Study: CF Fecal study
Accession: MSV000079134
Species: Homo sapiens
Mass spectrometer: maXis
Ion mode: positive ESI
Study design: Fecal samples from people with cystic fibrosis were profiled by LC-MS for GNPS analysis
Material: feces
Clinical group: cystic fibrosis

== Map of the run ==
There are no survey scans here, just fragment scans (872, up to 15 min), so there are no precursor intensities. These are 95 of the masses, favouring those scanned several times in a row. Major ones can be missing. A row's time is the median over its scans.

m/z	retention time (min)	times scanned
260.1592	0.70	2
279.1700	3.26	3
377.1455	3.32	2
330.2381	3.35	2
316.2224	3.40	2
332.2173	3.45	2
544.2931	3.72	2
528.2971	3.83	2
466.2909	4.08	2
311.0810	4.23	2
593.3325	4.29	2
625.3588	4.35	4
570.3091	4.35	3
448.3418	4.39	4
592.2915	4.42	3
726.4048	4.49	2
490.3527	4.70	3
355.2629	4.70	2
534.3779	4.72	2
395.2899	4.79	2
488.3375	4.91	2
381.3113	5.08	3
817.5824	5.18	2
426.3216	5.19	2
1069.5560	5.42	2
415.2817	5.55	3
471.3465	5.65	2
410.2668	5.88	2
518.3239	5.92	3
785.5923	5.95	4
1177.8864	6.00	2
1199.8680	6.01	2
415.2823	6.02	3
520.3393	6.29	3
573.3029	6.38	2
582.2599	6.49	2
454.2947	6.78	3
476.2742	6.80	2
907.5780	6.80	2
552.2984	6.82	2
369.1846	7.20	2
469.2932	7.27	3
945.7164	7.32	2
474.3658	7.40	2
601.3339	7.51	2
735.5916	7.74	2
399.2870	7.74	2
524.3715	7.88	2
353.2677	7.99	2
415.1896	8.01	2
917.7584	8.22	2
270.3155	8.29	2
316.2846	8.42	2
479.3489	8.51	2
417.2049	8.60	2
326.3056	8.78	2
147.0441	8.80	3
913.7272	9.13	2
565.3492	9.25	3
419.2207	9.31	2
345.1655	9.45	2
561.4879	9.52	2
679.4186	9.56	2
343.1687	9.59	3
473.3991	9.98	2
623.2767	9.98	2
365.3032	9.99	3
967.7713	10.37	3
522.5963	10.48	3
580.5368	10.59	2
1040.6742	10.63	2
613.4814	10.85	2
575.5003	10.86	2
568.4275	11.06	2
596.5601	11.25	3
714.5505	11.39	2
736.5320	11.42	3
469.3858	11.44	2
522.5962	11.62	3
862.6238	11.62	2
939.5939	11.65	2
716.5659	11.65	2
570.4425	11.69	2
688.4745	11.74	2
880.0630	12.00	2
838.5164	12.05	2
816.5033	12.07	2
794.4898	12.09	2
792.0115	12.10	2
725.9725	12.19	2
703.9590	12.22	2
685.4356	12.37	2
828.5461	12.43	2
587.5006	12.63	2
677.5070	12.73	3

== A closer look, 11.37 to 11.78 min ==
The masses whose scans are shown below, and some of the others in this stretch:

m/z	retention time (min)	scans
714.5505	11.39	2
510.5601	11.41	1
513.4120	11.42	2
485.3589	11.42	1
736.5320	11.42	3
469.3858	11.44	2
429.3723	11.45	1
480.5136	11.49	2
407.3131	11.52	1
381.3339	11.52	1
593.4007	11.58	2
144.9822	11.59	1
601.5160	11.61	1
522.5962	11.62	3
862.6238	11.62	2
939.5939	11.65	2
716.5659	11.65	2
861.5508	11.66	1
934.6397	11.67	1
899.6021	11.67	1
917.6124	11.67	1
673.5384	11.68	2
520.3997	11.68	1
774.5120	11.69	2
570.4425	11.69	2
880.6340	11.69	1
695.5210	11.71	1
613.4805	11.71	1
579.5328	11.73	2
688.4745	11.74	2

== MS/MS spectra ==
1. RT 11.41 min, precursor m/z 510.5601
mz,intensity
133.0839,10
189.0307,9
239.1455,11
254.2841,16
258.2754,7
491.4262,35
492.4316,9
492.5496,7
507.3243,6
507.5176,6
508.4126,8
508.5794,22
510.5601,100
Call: Ion formula probably C34H72NO+. This scan alone may not settle the call.

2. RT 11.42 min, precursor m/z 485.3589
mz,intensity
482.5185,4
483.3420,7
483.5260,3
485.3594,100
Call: Ion formula probably C29H50NaO4+. Another ion of the same compound would help confirm this.

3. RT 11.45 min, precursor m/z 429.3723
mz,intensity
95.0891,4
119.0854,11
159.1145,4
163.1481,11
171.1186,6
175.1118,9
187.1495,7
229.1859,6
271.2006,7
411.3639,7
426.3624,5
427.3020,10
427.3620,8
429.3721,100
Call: The ion is C29H49O2+.

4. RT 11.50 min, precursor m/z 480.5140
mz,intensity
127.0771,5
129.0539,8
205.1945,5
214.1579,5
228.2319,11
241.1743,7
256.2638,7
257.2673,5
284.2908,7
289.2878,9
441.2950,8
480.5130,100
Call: Ion formula probably C32H66NO+.

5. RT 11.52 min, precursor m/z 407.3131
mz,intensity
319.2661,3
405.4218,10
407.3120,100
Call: The ion is C23H44NaO4+. Another ion of the same compound would help confirm this.

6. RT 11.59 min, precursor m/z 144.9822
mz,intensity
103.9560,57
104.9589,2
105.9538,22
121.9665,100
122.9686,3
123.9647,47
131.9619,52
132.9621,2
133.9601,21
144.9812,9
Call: Likely inorganic or metal-containing ion. Confidence 0.80.

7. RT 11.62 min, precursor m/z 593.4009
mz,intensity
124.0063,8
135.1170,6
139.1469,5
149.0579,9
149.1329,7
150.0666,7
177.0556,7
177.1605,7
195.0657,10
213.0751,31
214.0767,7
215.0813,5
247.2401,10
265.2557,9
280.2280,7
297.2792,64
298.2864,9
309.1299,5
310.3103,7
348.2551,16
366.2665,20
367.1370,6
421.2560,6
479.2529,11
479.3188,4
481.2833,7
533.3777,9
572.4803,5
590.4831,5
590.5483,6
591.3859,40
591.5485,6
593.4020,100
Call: Mass differences fit C2H4O2 to 533.3777. By mass alone: 149.1329 C11H17+, 135.1170 C10H15+. Formula: undetermined. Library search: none.

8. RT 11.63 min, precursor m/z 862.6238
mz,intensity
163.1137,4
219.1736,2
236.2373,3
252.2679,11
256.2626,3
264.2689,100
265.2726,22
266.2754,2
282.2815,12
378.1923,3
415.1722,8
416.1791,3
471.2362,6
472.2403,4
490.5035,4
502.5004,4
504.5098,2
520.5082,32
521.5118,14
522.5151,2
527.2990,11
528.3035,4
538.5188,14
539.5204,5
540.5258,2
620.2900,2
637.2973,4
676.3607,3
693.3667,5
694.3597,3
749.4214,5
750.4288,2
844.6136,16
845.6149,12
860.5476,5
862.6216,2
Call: Likely the lipid Hex2Cer 34:1;O2 (C46H87NO13, [M+H]+). This scan alone may not settle the call. Confidence 0.86.
Peak assignments:
252.2679 = C17H34N+
264.2689 = C18H34N+
471.2362 = C27H35O7+
520.5082 = C34H66NO2+
538.5188 = C34H68NO3+
844.6136 = C46H86NO12+ (loss of H2O)
862.6216 = precursor

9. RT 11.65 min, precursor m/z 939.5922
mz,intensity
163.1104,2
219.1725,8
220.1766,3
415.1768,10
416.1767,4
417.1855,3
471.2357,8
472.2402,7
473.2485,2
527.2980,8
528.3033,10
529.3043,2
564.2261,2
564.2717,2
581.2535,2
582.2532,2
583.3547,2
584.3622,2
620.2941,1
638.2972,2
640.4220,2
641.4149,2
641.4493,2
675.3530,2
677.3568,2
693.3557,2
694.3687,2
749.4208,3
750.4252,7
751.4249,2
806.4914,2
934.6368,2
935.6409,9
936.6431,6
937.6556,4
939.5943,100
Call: [M+Na]+ of C56H84O10; a weak lead is CC(C)(C)c1cc(CCC(=O)OCC(CO)(COC(=O)CCc2cc(C(C)(C)C)c(O)c(C(C)(C)C)c2)COC(=O)CCc2cc(C(C)(C)C)c(O)c(C(C)(C)C)c2)cc(C(C)(C)C)c1O or something close to it. This scan alone may not settle the call. Confidence 0.51.
Peak assignments:
219.1725 = C13H24NaO+
415.1768 = C23H27O7+
417.1855 = C30H25O2+
528.3033 = C29H45NaO7+•
581.2535 = C34H38NaO7+
641.4149 = C40H58NaO5+
749.4208 = C42H62NaO10+ (loss of C14H22)
939.5943 = precursor
Chance of each structure for C56H84O10 [M+Na]+:
CC(C)(C)c1cc(CCC(=O)OCC(CO)(COC(=O)CCc2cc(C(C)(C)C)c(O)c(C(C)(C)C)c2)COC(=O)CCc2cc(C(C)(C)C)c(O)c(C(C)(C)C)c2)cc(C(C)(C)C)c1O, p=31%
COCC(COC(=O)CCc1cc(C(C)C)c(O)c(C(C)(C)C)c1)(COC(=O)CCc1cc(C(C)(C)C)c(O)c(C(C)(C)C)c1)COC(=O)CCc1cc(C(C)(C)C)c(O)c(C(C)(C)C)c1, p=5%
none of these, p=64%

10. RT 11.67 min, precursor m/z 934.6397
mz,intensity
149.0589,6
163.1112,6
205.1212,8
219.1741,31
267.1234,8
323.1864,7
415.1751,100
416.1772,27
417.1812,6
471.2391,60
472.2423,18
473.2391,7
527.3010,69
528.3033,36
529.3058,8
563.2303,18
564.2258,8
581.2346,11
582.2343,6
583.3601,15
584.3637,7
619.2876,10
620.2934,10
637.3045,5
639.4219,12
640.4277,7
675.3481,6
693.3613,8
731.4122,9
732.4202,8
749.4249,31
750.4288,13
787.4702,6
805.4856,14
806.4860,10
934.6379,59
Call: Elutes with scan 9, and the two masses fit one molecule, C56H84O10, as [M+Na]+ there and [M+NH4]+ here. [M+NH4]+ of C56H84O10; a weak lead is CC(C)(C)c1cc(CCC(=O)OCC(CO)(COC(=O)CCc2cc(C(C)(C)C)c(O)c(C(C)(C)C)c2)COC(=O)CCc2cc(C(C)(C)C)c(O)c(C(C)(C)C)c2)cc(C(C)(C)C)c1O or something close to it. Another ion of the same compound would help confirm this. Confidence 0.51.
Peak assignments:
149.0589 = C9H9O2+
163.1112 = C11H15O+
205.1212 = C13H17O2+
219.1741 = C15H23O+
267.1234 = C14H19O5+
323.1864 = C18H27O5+
415.1751 = C23H27O7+
471.2391 = C27H35O7+
473.2391 = C23H37O10+
527.3010 = C31H43O7+
581.2346 = C32H37O10+
582.2343 = C31H36NO10+
583.3601 = C35H51O7+
639.4219 = C39H59O7+
693.3613 = C40H53O10+
749.4249 = C44H61O10+ (loss of C12H27N)
805.4856 = C48H69O10+ (loss of C8H19N)
806.4860 = C47H68NO10+ (loss of C9H20)
934.6379 = precursor

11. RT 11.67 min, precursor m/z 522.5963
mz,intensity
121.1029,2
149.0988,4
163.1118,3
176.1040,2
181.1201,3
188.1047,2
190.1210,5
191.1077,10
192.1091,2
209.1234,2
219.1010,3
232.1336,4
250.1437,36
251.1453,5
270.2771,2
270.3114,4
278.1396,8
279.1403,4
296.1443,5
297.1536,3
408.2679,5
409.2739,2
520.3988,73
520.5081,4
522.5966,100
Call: The ion is C36H76N+. This scan alone may not settle the call.

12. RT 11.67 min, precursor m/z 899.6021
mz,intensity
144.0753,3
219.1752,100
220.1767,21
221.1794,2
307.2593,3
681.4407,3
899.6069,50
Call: Ion formula probably C56H83O9+. Another ion of the same compound would help confirm this. Confidence 0.74.
Peak assignments:
219.1752 = C15H23O+
899.6069 = precursor

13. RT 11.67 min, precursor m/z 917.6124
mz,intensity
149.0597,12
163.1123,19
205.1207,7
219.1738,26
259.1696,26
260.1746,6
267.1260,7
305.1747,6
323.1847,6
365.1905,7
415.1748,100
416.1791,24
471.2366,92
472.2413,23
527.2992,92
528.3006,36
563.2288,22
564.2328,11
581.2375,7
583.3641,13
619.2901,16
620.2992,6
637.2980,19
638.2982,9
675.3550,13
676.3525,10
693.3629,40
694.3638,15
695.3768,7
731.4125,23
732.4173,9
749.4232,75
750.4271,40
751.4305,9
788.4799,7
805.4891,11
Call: Elutes with scan 9, and the two masses fit one molecule, C56H84O10, as [M+Na]+ there and [M+H]+ here. Tentatively CC(C)(C)c1cc(CCC(=O)OCC(CO)(COC(=O)CCc2cc(C(C)(C)C)c(O)c(C(C)(C)C)c2)COC(=O)CCc2cc(C(C)(C)C)c(O)c(C(C)(C)C)c2)cc(C(C)(C)C)c1O (C56H84O10, [M+H]+). Confidence 0.66.
Peak assignments:
149.0597 = C9H9O2+
163.1123 = C11H15O+
219.1738 = C15H23O+
259.1696 = C17H23O2+
305.1747 = C18H25O4+
323.1847 = C18H27O5+
365.1905 = C27H25O+
415.1748 = C23H27O7+
471.2366 = C27H35O7+
527.2992 = C31H43O7+
563.2288 = C32H35O9+
581.2375 = C32H37O10+
583.3641 = C35H51O7+
619.2901 = C36H43O9+
637.2980 = C36H45O10+
675.3550 = C40H51O9+
693.3629 = C40H53O10+
695.3768 = C40H55O10+
731.4125 = C44H59O9+ (loss of C12H26O)
749.4232 = C44H61O10+ (loss of C12H24)
805.4891 = C48H69O10+ (loss of C8H16)
Chance of each structure for C56H84O10 [M+H]+:
CC(C)(C)c1cc(CCC(=O)OCC(CO)(COC(=O)CCc2cc(C(C)(C)C)c(O)c(C(C)(C)C)c2)COC(=O)CCc2cc(C(C)(C)C)c(O)c(C(C)(C)C)c2)cc(C(C)(C)C)c1O, p=66%
none of these, p=34%

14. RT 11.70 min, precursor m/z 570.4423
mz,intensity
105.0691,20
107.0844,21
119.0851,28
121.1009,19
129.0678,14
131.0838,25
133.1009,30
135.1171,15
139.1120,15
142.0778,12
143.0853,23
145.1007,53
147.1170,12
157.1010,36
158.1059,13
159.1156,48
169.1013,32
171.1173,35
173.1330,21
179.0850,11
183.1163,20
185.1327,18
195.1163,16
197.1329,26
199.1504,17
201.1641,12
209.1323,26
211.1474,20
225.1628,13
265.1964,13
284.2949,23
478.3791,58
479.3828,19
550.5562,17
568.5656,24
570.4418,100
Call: By mass alone: 173.1330 C13H17+, 171.1173 C13H15+, 169.1013 C13H13+, 157.1010 C12H13+, 147.1170 C11H15+, 145.1007 C11H13+, 143.0853 C11H11+, 139.1120 C9H15O+, 135.1171 C10H15+, 133.1009 C10H13+, 121.1009 C9H13+, 119.0851 C9H11+, 105.0691 C8H9+. Formula: undetermined. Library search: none.

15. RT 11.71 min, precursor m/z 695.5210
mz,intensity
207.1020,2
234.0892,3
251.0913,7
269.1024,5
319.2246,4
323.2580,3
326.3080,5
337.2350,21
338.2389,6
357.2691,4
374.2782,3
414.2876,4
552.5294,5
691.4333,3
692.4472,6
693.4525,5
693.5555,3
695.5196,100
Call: Ion formula probably C42H72NaO6+. Confidence 0.73. Class: Steroids and steroid derivatives. This scan alone may not settle the call.
Peak assignments:
207.1020 = C12H15O3+
234.0892 = C13H14O4+•
251.0913 = C13H15O5+
269.1024 = C13H17O6+
319.2246 = C18H32NaO3+
323.2580 = C20H35O3+
337.2350 = C18H34NaO4+
552.5294 = C39H68O+•
695.5196 = precursor

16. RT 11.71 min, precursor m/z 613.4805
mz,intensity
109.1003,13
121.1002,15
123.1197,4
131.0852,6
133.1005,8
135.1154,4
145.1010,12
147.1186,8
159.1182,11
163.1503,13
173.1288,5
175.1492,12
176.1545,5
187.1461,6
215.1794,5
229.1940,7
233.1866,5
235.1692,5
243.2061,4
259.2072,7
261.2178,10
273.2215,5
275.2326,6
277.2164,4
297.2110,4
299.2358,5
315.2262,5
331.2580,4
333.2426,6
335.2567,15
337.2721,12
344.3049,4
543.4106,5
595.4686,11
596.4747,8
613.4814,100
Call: Ion C39H65O5+, likely [M+H]+ of C39H64O5; structure open.

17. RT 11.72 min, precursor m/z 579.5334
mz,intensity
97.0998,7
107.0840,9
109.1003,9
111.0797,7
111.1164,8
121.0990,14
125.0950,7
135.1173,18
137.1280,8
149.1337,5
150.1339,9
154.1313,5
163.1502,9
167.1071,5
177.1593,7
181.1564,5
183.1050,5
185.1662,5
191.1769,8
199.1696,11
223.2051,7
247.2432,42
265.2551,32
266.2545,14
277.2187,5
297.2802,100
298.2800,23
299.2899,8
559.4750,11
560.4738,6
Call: By mass alone: 135.1173 C10H15+, 111.1164 C8H15+, 109.1003 C8H13+. Formula: undetermined. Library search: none.

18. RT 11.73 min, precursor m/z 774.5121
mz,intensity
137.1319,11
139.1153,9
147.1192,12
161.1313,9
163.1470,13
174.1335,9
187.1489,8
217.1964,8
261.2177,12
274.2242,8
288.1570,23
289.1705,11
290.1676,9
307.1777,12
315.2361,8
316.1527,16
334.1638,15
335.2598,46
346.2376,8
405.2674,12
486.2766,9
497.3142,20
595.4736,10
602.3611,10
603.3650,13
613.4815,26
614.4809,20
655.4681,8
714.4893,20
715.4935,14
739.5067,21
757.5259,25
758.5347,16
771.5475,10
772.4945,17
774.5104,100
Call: Mass differences fit C2H4O2 to 714.4893. By mass alone: 137.1319 C10H17+. Formula: undetermined. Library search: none.

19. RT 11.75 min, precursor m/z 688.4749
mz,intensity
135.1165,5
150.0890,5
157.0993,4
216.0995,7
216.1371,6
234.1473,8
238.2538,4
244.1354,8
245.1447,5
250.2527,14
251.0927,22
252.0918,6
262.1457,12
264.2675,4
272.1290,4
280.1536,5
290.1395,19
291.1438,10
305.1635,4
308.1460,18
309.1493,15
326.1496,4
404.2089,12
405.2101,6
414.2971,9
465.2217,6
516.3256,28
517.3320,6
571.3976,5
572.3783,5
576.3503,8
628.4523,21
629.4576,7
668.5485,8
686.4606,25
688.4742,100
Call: Mass differences fit C2H4O2 to 628.4523. By mass alone: 135.1165 C10H15+. Formula: undetermined. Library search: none.

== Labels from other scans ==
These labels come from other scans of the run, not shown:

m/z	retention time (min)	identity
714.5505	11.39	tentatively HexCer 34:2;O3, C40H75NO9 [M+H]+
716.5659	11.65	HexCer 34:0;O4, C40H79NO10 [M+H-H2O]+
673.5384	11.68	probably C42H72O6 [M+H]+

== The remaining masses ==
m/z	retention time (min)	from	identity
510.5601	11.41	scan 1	tentatively C34H72NO+
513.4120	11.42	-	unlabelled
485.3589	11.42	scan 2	tentatively C29H50NaO4+
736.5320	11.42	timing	probably [M+Na]+ of the molecule that gives 714.5505 (tentatively HexCer 34:2;O3)
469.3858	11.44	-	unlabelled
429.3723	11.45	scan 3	probably C29H49O2+
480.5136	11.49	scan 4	tentatively C32H66NO+
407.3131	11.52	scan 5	probably C23H44NaO4+
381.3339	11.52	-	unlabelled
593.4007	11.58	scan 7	unlabelled
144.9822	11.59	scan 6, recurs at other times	probably an inorganic or metal-containing ion (perhaps background, or a peak's tail)
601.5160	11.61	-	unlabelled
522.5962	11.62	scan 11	probably C36H76N+
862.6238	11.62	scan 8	likely Hex2Cer 34:1;O2, C46H87NO13 [M+H]+
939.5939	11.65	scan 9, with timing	probably [M+Na]+ of the molecule that gives 917.6124 (C56H84O10), usually a lab contaminant
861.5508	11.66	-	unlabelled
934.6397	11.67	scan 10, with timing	probably [M+NH4]+ of the molecule that gives 917.6124 (C56H84O10), usually a lab contaminant
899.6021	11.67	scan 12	tentatively C56H83O9+
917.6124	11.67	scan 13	tentatively CC(C)(C)c1cc(CCC(=O)OCC(CO)(COC(=O)CCc2cc(C(C)(C)C)c(O)c(C(C)(C)C)c2)COC(=O)CCc2cc(C(C)(C)C)c(O)c(C(C)(C)C)c2)cc(C(C)(C)C)c1O, C56H84O10 [M+H]+, usually a lab contaminant
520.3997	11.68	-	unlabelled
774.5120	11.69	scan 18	unlabelled
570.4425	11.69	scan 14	unlabelled
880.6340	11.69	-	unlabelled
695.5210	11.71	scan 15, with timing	probably [M+Na]+ of the molecule that gives 673.5384 (C42H72O6)
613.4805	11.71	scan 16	probably C39H64O5 [M+H]+
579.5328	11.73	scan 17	unlabelled
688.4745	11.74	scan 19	unlabelled

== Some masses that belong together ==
- At 11.39 min, 2 masses probably come from one molecule, tentatively HexCer 34:2;O3 (C40H75NO9): 714.5505 [M+H]+ and 736.5320 [M+Na]+.
- At 11.67 min, 3 masses probably come from one molecule, tentatively CC(C)(C)c1cc(CCC(=O)OCC(CO)(COC(=O)CCc2cc(C(C)(C)C)c(O)c(C(C)(C)C)c2)COC(=O)CCc2cc(C(C)(C)C)c(O)c(C(C)(C)C)c2)cc(C(C)(C)C)c1O (C56H84O10), usually a lab contaminant: 917.6124 [M+H]+, 939.5939 [M+Na]+ and 934.6397 [M+NH4]+.
- At 11.68 min, 2 masses probably come from one molecule, C42H72O6: 673.5384 [M+H]+ and 695.5210 [M+Na]+.